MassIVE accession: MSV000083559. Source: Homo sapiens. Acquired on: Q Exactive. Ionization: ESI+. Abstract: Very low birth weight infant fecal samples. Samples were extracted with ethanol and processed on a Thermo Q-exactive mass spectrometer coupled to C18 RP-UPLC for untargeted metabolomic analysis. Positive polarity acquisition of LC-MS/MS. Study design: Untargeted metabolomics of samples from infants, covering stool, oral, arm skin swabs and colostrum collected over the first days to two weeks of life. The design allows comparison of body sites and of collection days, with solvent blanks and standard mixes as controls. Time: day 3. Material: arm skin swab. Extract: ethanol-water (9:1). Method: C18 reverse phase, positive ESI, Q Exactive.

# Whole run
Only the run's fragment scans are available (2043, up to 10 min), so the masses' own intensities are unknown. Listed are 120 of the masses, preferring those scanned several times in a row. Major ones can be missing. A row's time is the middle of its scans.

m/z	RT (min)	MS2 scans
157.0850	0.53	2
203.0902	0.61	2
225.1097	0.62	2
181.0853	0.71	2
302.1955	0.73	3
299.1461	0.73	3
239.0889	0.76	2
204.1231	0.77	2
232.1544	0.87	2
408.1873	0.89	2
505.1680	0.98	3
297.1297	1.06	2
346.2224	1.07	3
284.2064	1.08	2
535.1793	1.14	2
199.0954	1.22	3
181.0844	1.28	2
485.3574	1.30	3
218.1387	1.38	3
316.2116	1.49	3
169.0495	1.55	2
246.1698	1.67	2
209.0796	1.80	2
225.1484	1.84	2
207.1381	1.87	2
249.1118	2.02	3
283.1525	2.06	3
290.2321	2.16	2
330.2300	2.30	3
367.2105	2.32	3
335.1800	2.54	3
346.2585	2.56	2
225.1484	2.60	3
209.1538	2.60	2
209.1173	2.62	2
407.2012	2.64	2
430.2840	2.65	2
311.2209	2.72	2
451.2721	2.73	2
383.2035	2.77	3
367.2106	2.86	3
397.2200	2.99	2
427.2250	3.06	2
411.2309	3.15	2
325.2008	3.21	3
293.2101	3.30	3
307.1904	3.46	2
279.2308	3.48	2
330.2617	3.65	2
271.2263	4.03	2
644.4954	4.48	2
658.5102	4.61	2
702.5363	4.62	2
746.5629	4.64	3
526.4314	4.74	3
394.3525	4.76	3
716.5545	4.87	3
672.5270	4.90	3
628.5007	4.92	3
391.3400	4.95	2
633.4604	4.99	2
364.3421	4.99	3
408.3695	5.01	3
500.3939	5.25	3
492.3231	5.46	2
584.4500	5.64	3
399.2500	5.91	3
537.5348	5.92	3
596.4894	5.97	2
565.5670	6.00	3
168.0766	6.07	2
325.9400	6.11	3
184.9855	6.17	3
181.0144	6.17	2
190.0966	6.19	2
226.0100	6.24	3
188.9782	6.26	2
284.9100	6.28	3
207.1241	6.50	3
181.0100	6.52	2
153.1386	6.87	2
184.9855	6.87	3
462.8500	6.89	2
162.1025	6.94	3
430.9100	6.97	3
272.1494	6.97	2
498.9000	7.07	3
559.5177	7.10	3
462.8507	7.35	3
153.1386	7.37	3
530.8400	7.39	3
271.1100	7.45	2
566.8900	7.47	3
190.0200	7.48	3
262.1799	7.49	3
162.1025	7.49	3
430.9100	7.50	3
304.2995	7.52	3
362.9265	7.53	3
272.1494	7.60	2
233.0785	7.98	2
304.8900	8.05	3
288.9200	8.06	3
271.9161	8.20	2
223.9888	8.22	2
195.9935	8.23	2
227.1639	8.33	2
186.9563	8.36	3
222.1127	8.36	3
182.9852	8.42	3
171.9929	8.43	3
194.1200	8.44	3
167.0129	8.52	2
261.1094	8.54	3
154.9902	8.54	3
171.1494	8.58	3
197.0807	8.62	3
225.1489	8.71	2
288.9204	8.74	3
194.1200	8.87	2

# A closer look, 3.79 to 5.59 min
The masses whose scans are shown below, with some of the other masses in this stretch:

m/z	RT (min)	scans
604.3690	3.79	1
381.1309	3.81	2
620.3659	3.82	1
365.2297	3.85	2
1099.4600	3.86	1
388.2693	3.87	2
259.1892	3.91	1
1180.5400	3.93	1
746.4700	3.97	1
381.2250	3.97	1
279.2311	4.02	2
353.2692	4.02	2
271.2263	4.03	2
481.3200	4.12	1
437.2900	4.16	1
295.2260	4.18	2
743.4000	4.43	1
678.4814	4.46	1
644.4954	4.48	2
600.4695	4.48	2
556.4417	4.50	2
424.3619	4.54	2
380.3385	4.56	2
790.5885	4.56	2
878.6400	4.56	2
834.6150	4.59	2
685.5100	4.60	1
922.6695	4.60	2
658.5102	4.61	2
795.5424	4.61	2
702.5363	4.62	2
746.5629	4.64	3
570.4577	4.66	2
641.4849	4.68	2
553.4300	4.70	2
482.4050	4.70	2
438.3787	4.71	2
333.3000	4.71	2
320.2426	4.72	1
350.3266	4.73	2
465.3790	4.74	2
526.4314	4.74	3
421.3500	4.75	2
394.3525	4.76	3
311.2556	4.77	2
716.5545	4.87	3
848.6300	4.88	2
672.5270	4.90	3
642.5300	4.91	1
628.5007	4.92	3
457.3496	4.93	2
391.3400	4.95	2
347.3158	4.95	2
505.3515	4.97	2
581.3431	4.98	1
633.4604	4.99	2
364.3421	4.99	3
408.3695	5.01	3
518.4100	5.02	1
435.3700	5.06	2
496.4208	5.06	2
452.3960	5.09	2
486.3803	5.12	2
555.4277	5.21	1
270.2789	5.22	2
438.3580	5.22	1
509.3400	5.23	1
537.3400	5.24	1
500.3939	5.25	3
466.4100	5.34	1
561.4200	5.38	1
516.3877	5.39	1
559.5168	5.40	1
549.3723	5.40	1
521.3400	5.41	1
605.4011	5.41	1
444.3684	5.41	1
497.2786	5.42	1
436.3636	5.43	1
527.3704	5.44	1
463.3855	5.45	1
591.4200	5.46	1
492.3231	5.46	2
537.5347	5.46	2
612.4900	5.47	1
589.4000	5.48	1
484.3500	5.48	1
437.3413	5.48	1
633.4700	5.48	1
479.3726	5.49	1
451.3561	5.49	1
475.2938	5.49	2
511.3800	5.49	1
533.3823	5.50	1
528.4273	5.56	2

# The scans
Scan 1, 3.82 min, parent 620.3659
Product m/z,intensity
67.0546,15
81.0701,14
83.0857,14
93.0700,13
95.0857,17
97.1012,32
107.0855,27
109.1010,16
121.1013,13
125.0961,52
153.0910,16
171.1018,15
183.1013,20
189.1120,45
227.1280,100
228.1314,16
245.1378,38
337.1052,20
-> Tentative composition C30H54NO12+.
Assigned peaks: 67.0546 = C5H7+ | 81.0701 = C6H9+ | 83.0857 = C6H11+ | 93.0700 = C7H9+ | 95.0857 = C7H11+ | 97.1012 = C7H13+ | 107.0855 = C8H11+ | 109.1010 = C8H13+ | 153.0910 = C9H13O2+ | 171.1018 = C9H15O3+ | 183.1013 = C10H15O3+ | 189.1120 = C9H17O4+ | 227.1280 = C12H19O4+ | 245.1378 = C12H21O5+ | 337.1052 = C20H17O5+

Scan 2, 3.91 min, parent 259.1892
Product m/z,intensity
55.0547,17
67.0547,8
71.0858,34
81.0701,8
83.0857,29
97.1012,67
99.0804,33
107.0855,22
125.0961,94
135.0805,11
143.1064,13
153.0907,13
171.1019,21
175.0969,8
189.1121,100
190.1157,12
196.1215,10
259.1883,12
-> Likely formula C14H26O4 ([M+H]+, ion C14H27O4+). Class: Fatty Acyls.
Possible structures for C14H26O4 [M+H]+ (probability): 0.34 9-(3-methylbutoxy)-9-oxononanoic acid, CC(C)CCOC(=O)CCCCCCCC(=O)O | 0.14 9-oxo-9-pentoxynonanoic acid, CCCCCOC(=O)CCCCCCCC(=O)O | 0.04 8-hexanoyloxyoctanoic acid, CCCCCC(=O)OCCCCCCCC(=O)O (in silico) | 0.48 not listed
Assigned peaks: 55.0547 = C4H7+ | 67.0547 = C5H7+ | 71.0858 = C5H11+ | 81.0701 = C6H9+ | 83.0857 = C6H11+ | 97.1012 = C7H13+ | 99.0804 = C6H11O+ | 107.0855 = C8H11+ | 135.0805 = C9H11O+ | 143.1064 = C8H15O2+ | 171.1019 = C9H15O3+ loss of C5H12O | 175.0969 = C8H15O4+ loss of C6H12 | 189.1121 = C9H17O4+ loss of C5H10 | 259.1883 = C14H27O4+ (precursor)

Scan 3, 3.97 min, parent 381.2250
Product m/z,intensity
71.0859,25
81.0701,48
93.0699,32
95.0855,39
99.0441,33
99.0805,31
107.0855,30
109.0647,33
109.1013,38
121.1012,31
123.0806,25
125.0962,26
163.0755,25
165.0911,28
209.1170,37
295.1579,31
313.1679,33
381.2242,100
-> Tentative composition C19H34NaO6+. Another ion of the same compound would help confirm this.
Assigned peaks: 71.0859 = C5H11+ | 81.0701 = C6H9+ | 93.0699 = C7H9+ | 95.0855 = C7H11+ | 99.0441 = C5H7O2+ | 99.0805 = C6H11O+ | 107.0855 = C8H11+ | 109.0647 = C7H9O+ | 109.1013 = C8H13+ | 163.0755 = C10H11O2+ | 165.0911 = C10H13O2+ | 209.1170 = C12H17O3+ | 381.2242 = C19H34NaO6+ (precursor)

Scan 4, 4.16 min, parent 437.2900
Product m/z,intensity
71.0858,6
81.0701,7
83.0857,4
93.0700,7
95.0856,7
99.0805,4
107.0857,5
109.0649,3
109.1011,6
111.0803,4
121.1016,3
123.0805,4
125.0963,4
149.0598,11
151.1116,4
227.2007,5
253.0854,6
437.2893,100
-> Tentative composition C25H41O6+.
Assigned peaks: 71.0858 = C5H11+ | 81.0701 = C6H9+ | 83.0857 = C6H11+ | 93.0700 = C7H9+ | 95.0856 = C7H11+ | 99.0805 = C6H11O+ | 107.0857 = C8H11+ | 109.0649 = C7H9O+ | 109.1011 = C8H13+ | 111.0803 = C7H11O+ | 149.0598 = C9H9O2+ | 151.1116 = C10H15O+ | 227.2007 = C14H27O2+ | 437.2893 = C25H41O6+ (precursor)

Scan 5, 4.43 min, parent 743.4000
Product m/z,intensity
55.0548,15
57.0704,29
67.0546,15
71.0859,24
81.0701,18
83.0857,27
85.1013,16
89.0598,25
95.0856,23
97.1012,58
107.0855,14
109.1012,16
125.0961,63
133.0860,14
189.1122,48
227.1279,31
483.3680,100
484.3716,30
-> A weak lead: PI 25:1;O2, C34H63O15P, [M+H]+.
Assigned peaks: 55.0548 = C4H7+ | 57.0704 = C4H9+ | 67.0546 = C5H7+ | 71.0859 = C5H11+ | 81.0701 = C6H9+ | 83.0857 = C6H11+ | 85.1013 = C6H13+ | 89.0598 = C4H9O2+ | 95.0856 = C7H11+ | 97.1012 = C7H13+ | 107.0855 = C8H11+ | 109.1012 = C8H13+ | 133.0860 = C6H13O3+ | 189.1122 = C9H17O4+ | 227.1279 = C12H19O4+ | 483.3680 = C28H51O6+

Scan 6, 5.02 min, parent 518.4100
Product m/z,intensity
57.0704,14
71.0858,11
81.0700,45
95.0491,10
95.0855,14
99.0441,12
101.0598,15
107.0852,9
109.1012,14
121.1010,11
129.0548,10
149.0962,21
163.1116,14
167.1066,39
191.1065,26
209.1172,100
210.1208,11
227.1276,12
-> Fragments with one fitting formula: 109.1012 C8H13+, 107.0852 C8H11+, 95.0855 C7H11+, 81.0700 C6H9+, 71.0858 C5H11+, 57.0704 C4H9+.

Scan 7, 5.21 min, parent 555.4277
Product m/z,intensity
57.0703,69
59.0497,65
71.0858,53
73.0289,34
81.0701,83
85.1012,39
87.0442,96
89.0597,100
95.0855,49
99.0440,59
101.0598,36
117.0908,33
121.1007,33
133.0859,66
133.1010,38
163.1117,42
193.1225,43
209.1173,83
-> Fragments with one fitting formula: 133.1010 C10H13+, 95.0855 C7H11+, 89.0597 C4H9O2+, 87.0442 C4H7O2+, 85.1012 C6H13+, 81.0701 C6H9+, 73.0289 C3H5O2+, 71.0858 C5H11+, 59.0497 C3H7O+, 57.0703 C4H9+. Commonly read as 89.0597 (polyethylene glycol unit), though other structures fit. Formula candidates: C32H59O7+ 0.29.

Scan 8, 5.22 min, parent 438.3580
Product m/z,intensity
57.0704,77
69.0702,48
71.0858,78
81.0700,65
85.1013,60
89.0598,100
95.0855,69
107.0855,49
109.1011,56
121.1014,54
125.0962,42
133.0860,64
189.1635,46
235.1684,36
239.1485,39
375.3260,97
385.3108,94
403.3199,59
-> The ion is C26H48NO4+.
Assigned peaks: 57.0704 = C4H9+ | 69.0702 = C5H9+ | 71.0858 = C5H11+ | 81.0700 = C6H9+ | 85.1013 = C6H13+ | 95.0855 = C7H11+ | 107.0855 = C8H11+ | 109.1011 = C8H13+ | 189.1635 = C14H21+ | 235.1684 = C15H23O2+ | 375.3260 = C25H43O2+ loss of CH5NO2 | 385.3108 = C26H41O2+ loss of 2 H2O + NH3 | 403.3199 = C26H43O3+ loss of H2O + NH3

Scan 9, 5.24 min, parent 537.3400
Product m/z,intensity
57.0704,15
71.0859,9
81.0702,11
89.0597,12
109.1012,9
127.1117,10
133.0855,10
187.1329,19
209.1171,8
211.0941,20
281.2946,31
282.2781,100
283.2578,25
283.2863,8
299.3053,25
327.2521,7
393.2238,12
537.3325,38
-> Tentative composition C28H50NaO8+. Another ion of the same compound would help confirm this. Much of the strong signal is not assigned to this ion.

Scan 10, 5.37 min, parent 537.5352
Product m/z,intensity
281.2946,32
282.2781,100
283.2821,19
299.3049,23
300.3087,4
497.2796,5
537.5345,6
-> Tentatively N-[2-(hexadecanoylamino)ethyl]hexadecanamide, CCCCCCCCCCCCCCCC(=O)NCCNC(=O)CCCCCCCCCCCCCCC or a related isomer (C34H68N2O2, [M+H]+). Class: Fatty Acyls.
Assigned peaks: 281.2946 = C18H37N2+ | 282.2781 = C18H36NO+ | 299.3049 = C18H39N2O+ | 537.5345 = C34H69N2O2+ (precursor)

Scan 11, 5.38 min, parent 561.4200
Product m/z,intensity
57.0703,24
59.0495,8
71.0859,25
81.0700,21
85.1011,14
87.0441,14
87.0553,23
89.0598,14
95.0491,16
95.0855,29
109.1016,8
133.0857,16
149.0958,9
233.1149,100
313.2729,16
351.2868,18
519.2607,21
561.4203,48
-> Fragments with one fitting formula: 109.1016 C8H13+, 95.0855 C7H11+, 89.0598 C4H9O2+, 87.0553 C3H7N2O+, 87.0441 C4H7O2+, 85.1011 C6H13+, 81.0700 C6H9+, 71.0859 C5H11+, 59.0495 C3H7O+, 57.0703 C4H9+.

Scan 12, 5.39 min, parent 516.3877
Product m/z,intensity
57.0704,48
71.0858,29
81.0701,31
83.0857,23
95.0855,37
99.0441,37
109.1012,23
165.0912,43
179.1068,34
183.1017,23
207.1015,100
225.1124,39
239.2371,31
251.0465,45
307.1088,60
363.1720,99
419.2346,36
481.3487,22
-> Likely formula C28H50O7 ([M+NH4]+, ion C28H54NO7+).
Assigned peaks: 57.0704 = C4H9+ | 71.0858 = C5H11+ | 81.0701 = C6H9+ | 83.0857 = C6H11+ | 95.0855 = C7H11+ | 99.0441 = C5H7O2+ | 109.1012 = C8H13+ | 165.0912 = C10H13O2+ | 179.1068 = C11H15O2+ | 183.1017 = C10H15O3+ | 207.1015 = C12H15O3+ | 225.1124 = C12H17O4+ | 239.2371 = C16H31O+

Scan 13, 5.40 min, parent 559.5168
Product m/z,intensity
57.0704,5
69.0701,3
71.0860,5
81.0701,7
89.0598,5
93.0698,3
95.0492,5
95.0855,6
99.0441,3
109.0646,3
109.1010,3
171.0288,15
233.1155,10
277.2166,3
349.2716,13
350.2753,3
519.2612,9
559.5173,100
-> Elutes with scan 10, and together they fit one molecule, C34H68N2O2, as [M+H]+ there and [M+Na]+ here. Without that clue: Fragments with one fitting formula: 109.1010 C8H13+, 95.0855 C7H11+, 93.0698 C7H9+, 89.0598 C4H9O2+, 81.0701 C6H9+, 71.0860 C5H11+, 69.0701 C5H9+, 57.0704 C4H9+. Commonly read as 89.0598 (polyethylene glycol unit), though other structures fit.

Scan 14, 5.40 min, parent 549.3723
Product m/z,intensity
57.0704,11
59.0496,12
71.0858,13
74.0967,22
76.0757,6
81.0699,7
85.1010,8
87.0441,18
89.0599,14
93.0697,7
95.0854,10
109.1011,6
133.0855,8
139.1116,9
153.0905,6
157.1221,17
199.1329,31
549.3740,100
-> Tentative composition C30H54NaO7+. A better scan would help confirm this.
Assigned peaks: 57.0704 = C4H9+ | 59.0496 = C3H7O+ | 71.0858 = C5H11+ | 81.0699 = C6H9+ | 85.1010 = C6H13+ | 87.0441 = C4H7O2+ | 93.0697 = C7H9+ | 95.0854 = C7H11+ | 109.1011 = C8H13+ | 139.1116 = C9H15O+ | 153.0905 = C9H13O2+ | 157.1221 = C9H17O2+ | 199.1329 = C11H19O3+ | 549.3740 = C30H54NaO7+ (precursor)

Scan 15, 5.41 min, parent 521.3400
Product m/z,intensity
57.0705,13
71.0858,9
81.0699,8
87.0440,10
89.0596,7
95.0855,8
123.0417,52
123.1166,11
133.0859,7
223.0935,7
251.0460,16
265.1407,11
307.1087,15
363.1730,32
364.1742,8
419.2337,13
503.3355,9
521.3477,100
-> Comes out with scan 12, and the two masses fit one molecule, C28H50O7, as [M+NH4]+ there and [M+Na]+ here. From this scan alone: Fragments with one fitting formula: 123.1166 C9H15+, 95.0855 C7H11+, 89.0596 C4H9O2+, 87.0440 C4H7O2+, 81.0699 C6H9+, 71.0858 C5H11+, 57.0705 C4H9+.

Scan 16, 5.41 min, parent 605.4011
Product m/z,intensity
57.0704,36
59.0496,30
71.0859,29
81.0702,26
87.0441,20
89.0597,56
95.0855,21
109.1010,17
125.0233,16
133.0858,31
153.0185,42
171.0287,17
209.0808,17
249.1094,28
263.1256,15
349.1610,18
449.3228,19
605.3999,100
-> Tentative composition C33H58NaO8+.
Assigned peaks: 57.0704 = C4H9+ | 59.0496 = C3H7O+ | 71.0859 = C5H11+ | 81.0702 = C6H9+ | 87.0441 = C4H7O2+ | 95.0855 = C7H11+ | 109.1010 = C8H13+ | 125.0233 = C6H5O3+ | 153.0185 = C7H5O4+ | 171.0287 = C7H7O5+ | 209.0808 = C11H13O4+ | 249.1094 = C12H18NaO4+ | 263.1256 = C13H20NaO4+ | 349.1610 = C17H26NaO6+ | 449.3228 = C25H46NaO5+ | 605.3999 = C33H58NaO8+ (precursor)

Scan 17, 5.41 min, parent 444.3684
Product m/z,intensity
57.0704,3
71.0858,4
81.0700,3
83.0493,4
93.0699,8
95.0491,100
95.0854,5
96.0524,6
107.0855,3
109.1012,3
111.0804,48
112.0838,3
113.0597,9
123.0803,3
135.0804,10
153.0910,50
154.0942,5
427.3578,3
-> Formula candidates: C25H50NO5+ 0.65. If C25H50NO5+: assigned product ions: 153.0910 C9H13O2+, 135.0804 C9H11O+, 113.0597 C6H9O2+, 111.0804 C7H11O+, 95.0854 C7H11+, 95.0491 C6H7O+, 93.0699 C7H9+.

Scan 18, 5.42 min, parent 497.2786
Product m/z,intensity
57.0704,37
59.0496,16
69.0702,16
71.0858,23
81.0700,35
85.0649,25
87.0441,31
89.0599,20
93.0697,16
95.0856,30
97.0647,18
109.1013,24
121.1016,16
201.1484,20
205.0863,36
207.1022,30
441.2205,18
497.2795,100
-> Likely formula C28H43O4P ([M+Na]+, ion C28H43NaO4P+). Another ion of the same compound would help confirm this.
Assigned peaks: 57.0704 = C4H9+ | 59.0496 = C3H7O+ | 69.0702 = C5H9+ | 71.0858 = C5H11+ | 81.0700 = C6H9+ | 85.0649 = C5H9O+ | 93.0697 = C7H9+ | 95.0856 = C7H11+ | 97.0647 = C6H9O+ | 109.1013 = C8H13+ | 497.2795 = C28H43NaO4P+ (precursor)

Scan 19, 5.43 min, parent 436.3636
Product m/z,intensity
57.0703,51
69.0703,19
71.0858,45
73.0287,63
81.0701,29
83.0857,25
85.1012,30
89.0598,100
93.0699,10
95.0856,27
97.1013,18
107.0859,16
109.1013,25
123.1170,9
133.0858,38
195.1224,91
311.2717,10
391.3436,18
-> Likely formula C23H46O6 ([M+NH4]+, ion C23H50NO6+). Class: Carboxylic acids and derivatives.
Possible structures for C23H46O6 [M+NH4]+ (probability): 0.21 CCCCCCCCCCCCCCOCCOCCOCCOCCOC=O (in silico) | 0.79 not listed
Assigned peaks: 57.0703 = C4H9+ | 69.0703 = C5H9+ | 71.0858 = C5H11+ | 73.0287 = C3H5O2+ | 81.0701 = C6H9+ | 83.0857 = C6H11+ | 85.1012 = C6H13+ | 93.0699 = C7H9+ | 95.0856 = C7H11+ | 97.1013 = C7H13+ | 107.0859 = C8H11+ | 109.1013 = C8H13+ | 123.1170 = C9H15+ | 195.1224 = C8H19O5+ | 391.3436 = C22H47O5+ loss of CH3NO

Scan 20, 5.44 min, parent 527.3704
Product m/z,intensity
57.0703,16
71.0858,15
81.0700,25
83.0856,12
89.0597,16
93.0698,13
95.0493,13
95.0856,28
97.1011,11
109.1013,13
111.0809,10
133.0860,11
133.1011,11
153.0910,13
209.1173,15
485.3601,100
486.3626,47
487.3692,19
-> Precursor loses C2H2O to 485.3601. Fragments with one fitting formula: 133.1011 C10H13+, 111.0809 C7H11O+, 109.1013 C8H13+, 97.1011 C7H13+, 95.0856 C7H11+, 93.0698 C7H9+, 89.0597 C4H9O2+, 83.0856 C6H11+, 81.0700 C6H9+, 71.0858 C5H11+, 57.0703 C4H9+. Commonly read as 89.0597 (polyethylene glycol unit), though other structures fit.

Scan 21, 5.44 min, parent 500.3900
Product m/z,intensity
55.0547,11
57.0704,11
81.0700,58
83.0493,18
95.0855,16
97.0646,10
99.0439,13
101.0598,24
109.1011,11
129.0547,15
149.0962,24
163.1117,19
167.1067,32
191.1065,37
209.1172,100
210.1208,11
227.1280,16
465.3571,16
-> Fragments with one fitting formula: 109.1011 C8H13+, 95.0855 C7H11+, 81.0700 C6H9+, 57.0704 C4H9+, 55.0547 C4H7+.

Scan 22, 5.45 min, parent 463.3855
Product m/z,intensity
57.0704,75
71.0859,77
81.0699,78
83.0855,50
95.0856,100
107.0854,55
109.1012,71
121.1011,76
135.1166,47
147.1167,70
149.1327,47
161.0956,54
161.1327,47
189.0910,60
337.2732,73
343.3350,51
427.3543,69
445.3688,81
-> Fragments with one fitting formula: 161.1327 C12H17+, 149.1327 C11H17+, 147.1167 C11H15+, 135.1166 C10H15+, 109.1012 C8H13+, 107.0854 C8H11+, 95.0856 C7H11+, 83.0855 C6H11+, 81.0699 C6H9+, 71.0859 C5H11+, 57.0704 C4H9+.

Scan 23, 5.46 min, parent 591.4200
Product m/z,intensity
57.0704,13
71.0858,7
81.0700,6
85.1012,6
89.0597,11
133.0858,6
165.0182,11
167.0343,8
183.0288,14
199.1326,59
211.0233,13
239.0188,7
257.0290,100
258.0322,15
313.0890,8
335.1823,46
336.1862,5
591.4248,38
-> Fragments with one fitting formula: 89.0597 C4H9O2+, 85.1012 C6H13+, 81.0700 C6H9+, 71.0858 C5H11+, 57.0704 C4H9+.

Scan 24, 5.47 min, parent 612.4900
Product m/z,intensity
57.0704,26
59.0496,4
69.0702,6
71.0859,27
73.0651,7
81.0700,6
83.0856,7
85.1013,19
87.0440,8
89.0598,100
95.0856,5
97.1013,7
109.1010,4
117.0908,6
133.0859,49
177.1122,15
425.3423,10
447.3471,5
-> Fragments with one fitting formula: 97.1013 C7H13+, 95.0856 C7H11+, 89.0598 C4H9O2+, 87.0440 C4H7O2+, 85.1013 C6H13+, 83.0856 C6H11+, 81.0700 C6H9+, 71.0859 C5H11+, 69.0702 C5H9+, 57.0704 C4H9+. Commonly read as 89.0598 (polyethylene glycol unit), though other structures fit.

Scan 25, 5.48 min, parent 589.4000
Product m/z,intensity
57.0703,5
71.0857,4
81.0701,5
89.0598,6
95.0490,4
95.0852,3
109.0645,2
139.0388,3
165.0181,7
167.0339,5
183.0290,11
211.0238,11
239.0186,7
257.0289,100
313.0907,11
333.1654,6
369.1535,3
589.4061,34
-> Fragments with one fitting formula: 89.0598 C4H9O2+, 81.0701 C6H9+, 57.0703 C4H9+.

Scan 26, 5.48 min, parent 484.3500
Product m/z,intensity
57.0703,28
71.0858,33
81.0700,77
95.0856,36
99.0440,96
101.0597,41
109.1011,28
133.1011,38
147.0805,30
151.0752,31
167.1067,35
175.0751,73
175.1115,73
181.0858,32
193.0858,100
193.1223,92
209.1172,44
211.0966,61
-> Fragments with one fitting formula: 133.1011 C10H13+, 109.1011 C8H13+, 95.0856 C7H11+, 81.0700 C6H9+, 71.0858 C5H11+, 57.0703 C4H9+.

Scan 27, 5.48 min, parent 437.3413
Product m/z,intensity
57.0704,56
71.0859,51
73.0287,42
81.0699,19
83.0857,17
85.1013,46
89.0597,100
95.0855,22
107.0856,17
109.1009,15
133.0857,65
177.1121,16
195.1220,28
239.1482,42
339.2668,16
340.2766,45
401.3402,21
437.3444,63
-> Tentative composition C30H45O2+. Another ion of the same compound would help confirm this.
Assigned peaks: 57.0704 = C4H9+ | 71.0859 = C5H11+ | 73.0287 = C3H5O2+ | 81.0699 = C6H9+ | 83.0857 = C6H11+ | 85.1013 = C6H13+ | 95.0855 = C7H11+ | 107.0856 = C8H11+ | 109.1009 = C8H13+ | 339.2668 = C24H35O+ loss of C6H10O | 340.2766 = C24H36O+• | 437.3444 = C30H45O2+ (precursor)

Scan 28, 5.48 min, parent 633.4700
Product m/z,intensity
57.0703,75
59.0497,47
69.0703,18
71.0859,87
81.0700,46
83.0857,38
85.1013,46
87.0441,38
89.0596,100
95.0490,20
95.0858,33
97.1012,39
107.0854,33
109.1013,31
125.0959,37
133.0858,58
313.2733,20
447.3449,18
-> Likely formula C36H66O7 ([M+Na]+, ion C36H66NaO7+).
Assigned peaks: 57.0703 = C4H9+ | 59.0497 = C3H7O+ | 69.0703 = C5H9+ | 71.0859 = C5H11+ | 81.0700 = C6H9+ | 83.0857 = C6H11+ | 85.1013 = C6H13+ | 87.0441 = C4H7O2+ | 95.0490 = C6H7O+ | 95.0858 = C7H11+ | 97.1012 = C7H13+ | 107.0854 = C8H11+ | 109.1013 = C8H13+ | 313.2733 = C19H37O3+

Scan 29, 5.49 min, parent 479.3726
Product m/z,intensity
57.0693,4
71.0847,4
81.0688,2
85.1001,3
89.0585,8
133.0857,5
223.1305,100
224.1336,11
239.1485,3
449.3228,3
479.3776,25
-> Tentative composition C27H52NaO5+.
Assigned peaks: 57.0693 = C4H9+ | 223.1305 = C11H20NaO3+

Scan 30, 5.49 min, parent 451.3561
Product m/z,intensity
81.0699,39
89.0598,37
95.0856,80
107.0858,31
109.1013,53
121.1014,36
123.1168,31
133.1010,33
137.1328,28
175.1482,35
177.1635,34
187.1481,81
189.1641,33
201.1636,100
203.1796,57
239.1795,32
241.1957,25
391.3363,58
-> [M+H-H2O]+ of C31H48O3, probably methyl betulonate, C=C(C)C1CCC2(C(=O)OC)CCC3(C)C(CCC4C5(C)CCC(=O)C(C)(C)C5CCC43C)C12. Class: Prenol lipids.
Possible structures for C31H48O3 [M+H-H2O]+ (probability): 0.72 methyl betulonate, C=C(C)C1CCC2(C(=O)OC)CCC3(C)C(CCC4C5(C)CCC(=O)C(C)(C)C5CCC43C)C12 | 0.28 not listed
Assigned peaks: 81.0699 = C6H9+ | 95.0856 = C7H11+ | 107.0858 = C8H11+ | 109.1013 = C8H13+ | 123.1168 = C9H15+ | 133.1010 = C10H13+ | 137.1328 = C10H17+ | 175.1482 = C13H19+ | 177.1635 = C13H21+ | 187.1481 = C14H19+ | 189.1641 = C14H21+ | 201.1636 = C15H21+ | 203.1796 = C15H23+ | 239.1795 = C18H23+ | 241.1957 = C18H25+ | 391.3363 = C29H43+ loss of C2H4O2

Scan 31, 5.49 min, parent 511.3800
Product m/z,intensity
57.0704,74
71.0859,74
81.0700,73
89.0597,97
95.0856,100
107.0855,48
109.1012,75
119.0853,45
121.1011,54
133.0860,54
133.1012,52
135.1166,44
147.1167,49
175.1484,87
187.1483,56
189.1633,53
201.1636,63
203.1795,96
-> The ion is C33H51O4+.
Assigned peaks: 57.0704 = C4H9+ | 71.0859 = C5H11+ | 81.0700 = C6H9+ | 95.0856 = C7H11+ | 107.0855 = C8H11+ | 109.1012 = C8H13+ | 119.0853 = C9H11+ | 133.1012 = C10H13+ | 135.1166 = C10H15+ | 147.1167 = C11H15+ | 175.1484 = C13H19+ | 187.1483 = C14H19+ | 189.1633 = C14H21+ | 201.1636 = C15H21+ | 203.1795 = C15H23+

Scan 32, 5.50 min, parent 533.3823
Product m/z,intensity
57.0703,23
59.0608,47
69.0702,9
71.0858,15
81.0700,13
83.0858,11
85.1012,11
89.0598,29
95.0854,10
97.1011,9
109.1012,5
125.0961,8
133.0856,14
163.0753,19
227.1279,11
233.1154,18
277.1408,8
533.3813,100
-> Likely formula C30H54O6 ([M+Na]+, ion C30H54NaO6+). A better scan would help confirm this.
Assigned peaks: 57.0703 = C4H9+ | 69.0702 = C5H9+ | 71.0858 = C5H11+ | 81.0700 = C6H9+ | 83.0858 = C6H11+ | 85.1012 = C6H13+ | 95.0854 = C7H11+ | 97.1011 = C7H13+ | 109.1012 = C8H13+ | 163.0753 = C10H11O2+ | 227.1279 = C12H19O4+ | 233.1154 = C12H18NaO3+ | 277.1408 = C14H22NaO4+ | 533.3813 = C30H54NaO6+ (precursor)

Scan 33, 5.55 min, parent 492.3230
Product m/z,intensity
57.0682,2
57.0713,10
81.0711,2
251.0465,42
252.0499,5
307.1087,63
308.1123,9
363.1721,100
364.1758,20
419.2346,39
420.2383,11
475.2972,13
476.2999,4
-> Appears at about the same time as scan 18, and the two masses fit one molecule, C28H43O4P, as [M+Na]+ there and [M+NH4]+ here. Tentatively bis(2,4-ditert-butylphenyl) hydrogen phosphate, CC(C)(C)c1ccc(OP(=O)(O)Oc2ccc(C(C)(C)C)cc2C(C)(C)C)c(C(C)(C)C)c1 (C28H43O4P, [M+NH4]+). Class: Organic phosphoric acids and derivatives.
Possible structures for C28H43O4P [M+NH4]+ (probability): 0.64 bis(2,4-ditert-butylphenyl) hydrogen phosphate, CC(C)(C)c1ccc(OP(=O)(O)Oc2ccc(C(C)(C)C)cc2C(C)(C)C)c(C(C)(C)C)c1 | 0.04 bis(2,6-ditert-butylphenyl) hydrogen phosphate, CC(C)(C)c1cccc(C(C)(C)C)c1OP(=O)(O)Oc1c(C(C)(C)C)cccc1C(C)(C)C | 0.03 bis(3,5-ditert-butylphenyl) hydrogen phosphate, CC(C)(C)c1cc(OP(=O)(O)Oc2cc(C(C)(C)C)cc(C(C)(C)C)c2)cc(C(C)(C)C)c1 | 0.29 not listed
Assigned peaks: 251.0465 = C12H12O4P+ | 307.1087 = C16H20O4P+ | 363.1721 = C20H28O4P+ | 419.2346 = C24H36O4P+ loss of C4H11N | 475.2972 = C28H44O4P+ loss of NH3

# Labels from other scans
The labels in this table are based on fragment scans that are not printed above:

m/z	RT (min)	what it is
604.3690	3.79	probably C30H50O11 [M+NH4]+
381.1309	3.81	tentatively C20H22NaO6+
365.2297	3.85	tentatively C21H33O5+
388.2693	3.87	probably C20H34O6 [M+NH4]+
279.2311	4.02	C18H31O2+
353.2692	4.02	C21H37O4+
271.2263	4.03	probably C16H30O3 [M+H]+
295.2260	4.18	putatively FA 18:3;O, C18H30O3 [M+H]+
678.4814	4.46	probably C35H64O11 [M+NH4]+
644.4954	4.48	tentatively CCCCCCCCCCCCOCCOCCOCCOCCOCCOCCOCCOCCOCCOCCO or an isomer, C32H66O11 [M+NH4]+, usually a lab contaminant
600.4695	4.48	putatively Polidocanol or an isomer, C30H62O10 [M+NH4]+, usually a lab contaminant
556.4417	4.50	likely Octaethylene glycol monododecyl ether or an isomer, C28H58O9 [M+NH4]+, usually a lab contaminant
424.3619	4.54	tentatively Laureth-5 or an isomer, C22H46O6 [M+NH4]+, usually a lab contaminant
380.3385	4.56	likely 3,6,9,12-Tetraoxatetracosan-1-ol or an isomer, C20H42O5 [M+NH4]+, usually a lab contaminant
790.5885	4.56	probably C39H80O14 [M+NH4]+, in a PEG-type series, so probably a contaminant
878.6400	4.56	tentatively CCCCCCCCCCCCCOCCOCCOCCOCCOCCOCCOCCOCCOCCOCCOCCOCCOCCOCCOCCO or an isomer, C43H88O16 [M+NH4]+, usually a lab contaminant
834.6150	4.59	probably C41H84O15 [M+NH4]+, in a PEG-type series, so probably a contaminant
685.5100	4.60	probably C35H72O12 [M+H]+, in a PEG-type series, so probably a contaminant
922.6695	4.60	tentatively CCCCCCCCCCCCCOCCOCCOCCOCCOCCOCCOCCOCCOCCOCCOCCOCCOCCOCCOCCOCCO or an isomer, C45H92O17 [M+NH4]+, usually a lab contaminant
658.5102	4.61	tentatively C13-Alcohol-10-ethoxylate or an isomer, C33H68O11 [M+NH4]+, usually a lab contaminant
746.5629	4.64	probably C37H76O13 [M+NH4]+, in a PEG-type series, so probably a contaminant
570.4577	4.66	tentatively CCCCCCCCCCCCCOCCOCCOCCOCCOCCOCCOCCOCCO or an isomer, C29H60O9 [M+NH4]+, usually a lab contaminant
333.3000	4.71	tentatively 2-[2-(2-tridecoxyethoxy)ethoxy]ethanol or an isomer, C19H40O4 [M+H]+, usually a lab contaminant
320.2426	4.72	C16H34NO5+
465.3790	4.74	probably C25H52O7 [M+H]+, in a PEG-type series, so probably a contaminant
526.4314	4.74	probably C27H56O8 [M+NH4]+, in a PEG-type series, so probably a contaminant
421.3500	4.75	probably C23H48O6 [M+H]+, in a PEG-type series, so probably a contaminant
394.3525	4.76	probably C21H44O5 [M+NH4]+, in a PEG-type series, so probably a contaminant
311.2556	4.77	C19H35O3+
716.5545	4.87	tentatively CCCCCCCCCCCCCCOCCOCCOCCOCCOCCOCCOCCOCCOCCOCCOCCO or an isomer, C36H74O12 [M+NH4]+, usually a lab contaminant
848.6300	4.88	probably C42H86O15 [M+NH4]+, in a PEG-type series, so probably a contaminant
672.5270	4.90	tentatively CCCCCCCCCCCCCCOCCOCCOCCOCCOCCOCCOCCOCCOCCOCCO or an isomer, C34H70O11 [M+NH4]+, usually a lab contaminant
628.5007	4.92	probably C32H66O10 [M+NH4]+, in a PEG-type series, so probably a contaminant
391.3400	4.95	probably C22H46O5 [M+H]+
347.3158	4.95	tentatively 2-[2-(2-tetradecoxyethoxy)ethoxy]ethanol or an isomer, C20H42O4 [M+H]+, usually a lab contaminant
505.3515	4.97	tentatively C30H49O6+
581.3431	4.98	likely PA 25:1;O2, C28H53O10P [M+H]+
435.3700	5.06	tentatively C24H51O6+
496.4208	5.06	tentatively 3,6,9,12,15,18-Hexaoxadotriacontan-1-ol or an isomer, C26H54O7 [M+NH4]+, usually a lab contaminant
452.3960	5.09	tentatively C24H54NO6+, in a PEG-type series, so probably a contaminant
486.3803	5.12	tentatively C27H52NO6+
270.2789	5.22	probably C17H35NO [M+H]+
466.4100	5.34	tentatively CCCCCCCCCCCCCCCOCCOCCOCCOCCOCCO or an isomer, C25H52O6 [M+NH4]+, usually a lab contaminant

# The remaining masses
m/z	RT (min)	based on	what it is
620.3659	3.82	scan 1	tentatively C30H54NO12+
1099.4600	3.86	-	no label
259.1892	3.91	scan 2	probably C14H26O4 [M+H]+
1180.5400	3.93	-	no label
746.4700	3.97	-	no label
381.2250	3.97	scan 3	tentatively C19H34NaO6+
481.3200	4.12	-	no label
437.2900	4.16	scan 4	tentatively C25H41O6+
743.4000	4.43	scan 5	tentatively PI 25:1;O2, C34H63O15P [M+H]+
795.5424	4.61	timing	probably [M+Na]+ of the molecule that gives 790.5885 (C39H80O14), in a PEG-type series, so probably a contaminant
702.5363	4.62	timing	probably [M+NH4]+ of the molecule that gives 685.5100 (C35H72O12), in a PEG-type series, so probably a contaminant
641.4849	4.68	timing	probably [M+H]+ of the molecule that gives 658.5102 (tentatively C13-Alcohol-10-ethoxylate or an isomer), usually a lab contaminant
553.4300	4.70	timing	probably [M+H]+ of the molecule that gives 570.4577 (tentatively CCCCCCCCCCCCCOCCOCCOCCOCCOCCOCCOCCOCCO or an isomer), usually a lab contaminant
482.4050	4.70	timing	probably [M+NH4]+ of the molecule that gives 465.3790 (C25H52O7), in a PEG-type series, so probably a contaminant
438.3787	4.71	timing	probably [M+NH4]+ of the molecule that gives 421.3500 (C23H48O6), in a PEG-type series, so probably a contaminant
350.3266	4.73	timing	probably [M+NH4]+ of the molecule that gives 333.3000 (tentatively 2-[2-(2-tridecoxyethoxy)ethoxy]ethanol or an isomer), usually a lab contaminant
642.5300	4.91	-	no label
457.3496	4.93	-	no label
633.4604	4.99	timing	probably [M+Na]+ of the molecule that gives 628.5007 (C32H66O10), in a PEG-type series, so probably a contaminant
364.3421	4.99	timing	probably [M+NH4]+ of the molecule that gives 347.3158 (tentatively 2-[2-(2-tetradecoxyethoxy)ethoxy]ethanol or an isomer), usually a lab contaminant
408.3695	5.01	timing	probably [M+NH4]+ of the molecule that gives 391.3400 (C22H46O5)
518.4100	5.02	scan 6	no label
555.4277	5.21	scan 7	no label
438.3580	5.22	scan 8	C26H48NO4+
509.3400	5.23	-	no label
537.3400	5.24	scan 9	tentatively C28H50NaO8+ (the spectrum may be mixed)
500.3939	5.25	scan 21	no label
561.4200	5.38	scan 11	no label
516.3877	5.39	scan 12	probably C28H50O7 [M+NH4]+
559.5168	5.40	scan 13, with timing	probably [M+Na]+ of the molecule that gives 537.5347 (tentatively N-[2-(hexadecanoylamino)ethyl]hexadecanamide or an isomer), usually a lab contaminant
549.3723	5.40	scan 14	tentatively C30H54NaO7+
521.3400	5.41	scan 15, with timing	probably [M+Na]+ of the molecule that gives 516.3877 (C28H50O7)
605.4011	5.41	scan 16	tentatively C33H58NaO8+
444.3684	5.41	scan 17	no label
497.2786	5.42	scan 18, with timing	probably [M+Na]+ of the molecule that gives 492.3231 (C28H43O4P), usually a lab contaminant
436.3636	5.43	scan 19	probably C23H46O6 [M+NH4]+
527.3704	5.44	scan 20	no label
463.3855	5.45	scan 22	no label
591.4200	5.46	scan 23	no label
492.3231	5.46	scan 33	tentatively bis(2,4-ditert-butylphenyl) hydrogen phosphate, C28H43O4P [M+NH4]+, usually a lab contaminant
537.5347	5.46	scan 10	tentatively N-[2-(hexadecanoylamino)ethyl]hexadecanamide or an isomer, C34H68N2O2 [M+H]+, usually a lab contaminant
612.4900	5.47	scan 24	no label
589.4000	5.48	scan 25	no label
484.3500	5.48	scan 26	no label
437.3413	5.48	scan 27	tentatively C30H45O2+
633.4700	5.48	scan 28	probably C36H66O7 [M+Na]+
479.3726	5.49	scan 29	tentatively C27H52NaO5+
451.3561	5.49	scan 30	likely methyl betulonate, C31H48O3 [M+H-H2O]+
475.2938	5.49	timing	probably [M+H]+ of the molecule that gives 492.3231 (C28H43O4P), usually a lab contaminant
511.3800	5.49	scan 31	C33H51O4+
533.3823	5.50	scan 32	probably C30H54O6 [M+Na]+
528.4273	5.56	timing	probably [M+NH4]+ of the molecule that gives 533.3823 (C30H54O6)

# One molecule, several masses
- At 4.56 min, 2 masses probably come from one molecule, C39H80O14, in a PEG-type series, so probably a contaminant: 790.5885 [M+NH4]+ and 795.5424 [M+Na]+.
- At 4.60 min, 2 masses probably come from one molecule, C35H72O12, in a PEG-type series, so probably a contaminant: 685.5100 [M+H]+ and 702.5363 [M+NH4]+.
- At 4.61 min, 2 masses probably come from one molecule, tentatively C13-Alcohol-10-ethoxylate or an isomer (C33H68O11), usually a lab contaminant: 658.5102 [M+NH4]+ and 641.4849 [M+H]+.
- At 4.66 min, 2 masses probably come from one molecule, tentatively CCCCCCCCCCCCCOCCOCCOCCOCCOCCOCCOCCOCCO or an isomer (C29H60O9), usually a lab contaminant: 570.4577 [M+NH4]+ and 553.4300 [M+H]+.
- At 4.71 min, 2 masses probably come from one molecule, tentatively 2-[2-(2-tridecoxyethoxy)ethoxy]ethanol or an isomer (C19H40O4), usually a lab contaminant: 333.3000 [M+H]+ and 350.3266 [M+NH4]+.
- At 4.74 min, 2 masses probably come from one molecule, C25H52O7, in a PEG-type series, so probably a contaminant: 465.3790 [M+H]+ and 482.4050 [M+NH4]+.
- At 4.75 min, 2 masses probably come from one molecule, C23H48O6, in a PEG-type series, so probably a contaminant: 421.3500 [M+H]+ and 438.3787 [M+NH4]+.
- At 4.92 min, 2 masses probably come from one molecule, C32H66O10, in a PEG-type series, so probably a contaminant: 628.5007 [M+NH4]+ and 633.4604 [M+Na]+.
- At 4.95 min, 2 masses probably come from one molecule, C22H46O5: 391.3400 [M+H]+ and 408.3695 [M+NH4]+.
- At 4.95 min, 2 masses probably come from one molecule, tentatively 2-[2-(2-tetradecoxyethoxy)ethoxy]ethanol or an isomer (C20H42O4), usually a lab contaminant: 347.3158 [M+H]+ and 364.3421 [M+NH4]+.
- At 5.39 min, 2 masses probably come from one molecule, C28H50O7: 516.3877 [M+NH4]+ and 521.3400 [M+Na]+.
- At 5.46 min, 3 masses probably come from one molecule, tentatively bis(2,4-ditert-butylphenyl) hydrogen phosphate (C28H43O4P), usually a lab contaminant: 492.3231 [M+NH4]+, 475.2938 [M+H]+ and 497.2786 [M+Na]+.
- At 5.46 min, 2 masses probably come from one molecule, tentatively N-[2-(hexadecanoylamino)ethyl]hexadecanamide or an isomer (C34H68N2O2), usually a lab contaminant: 537.5347 [M+H]+ and 559.5168 [M+Na]+.
- At 5.50 min, 2 masses probably come from one molecule, C30H54O6: 533.3823 [M+Na]+ and 528.4273 [M+NH4]+.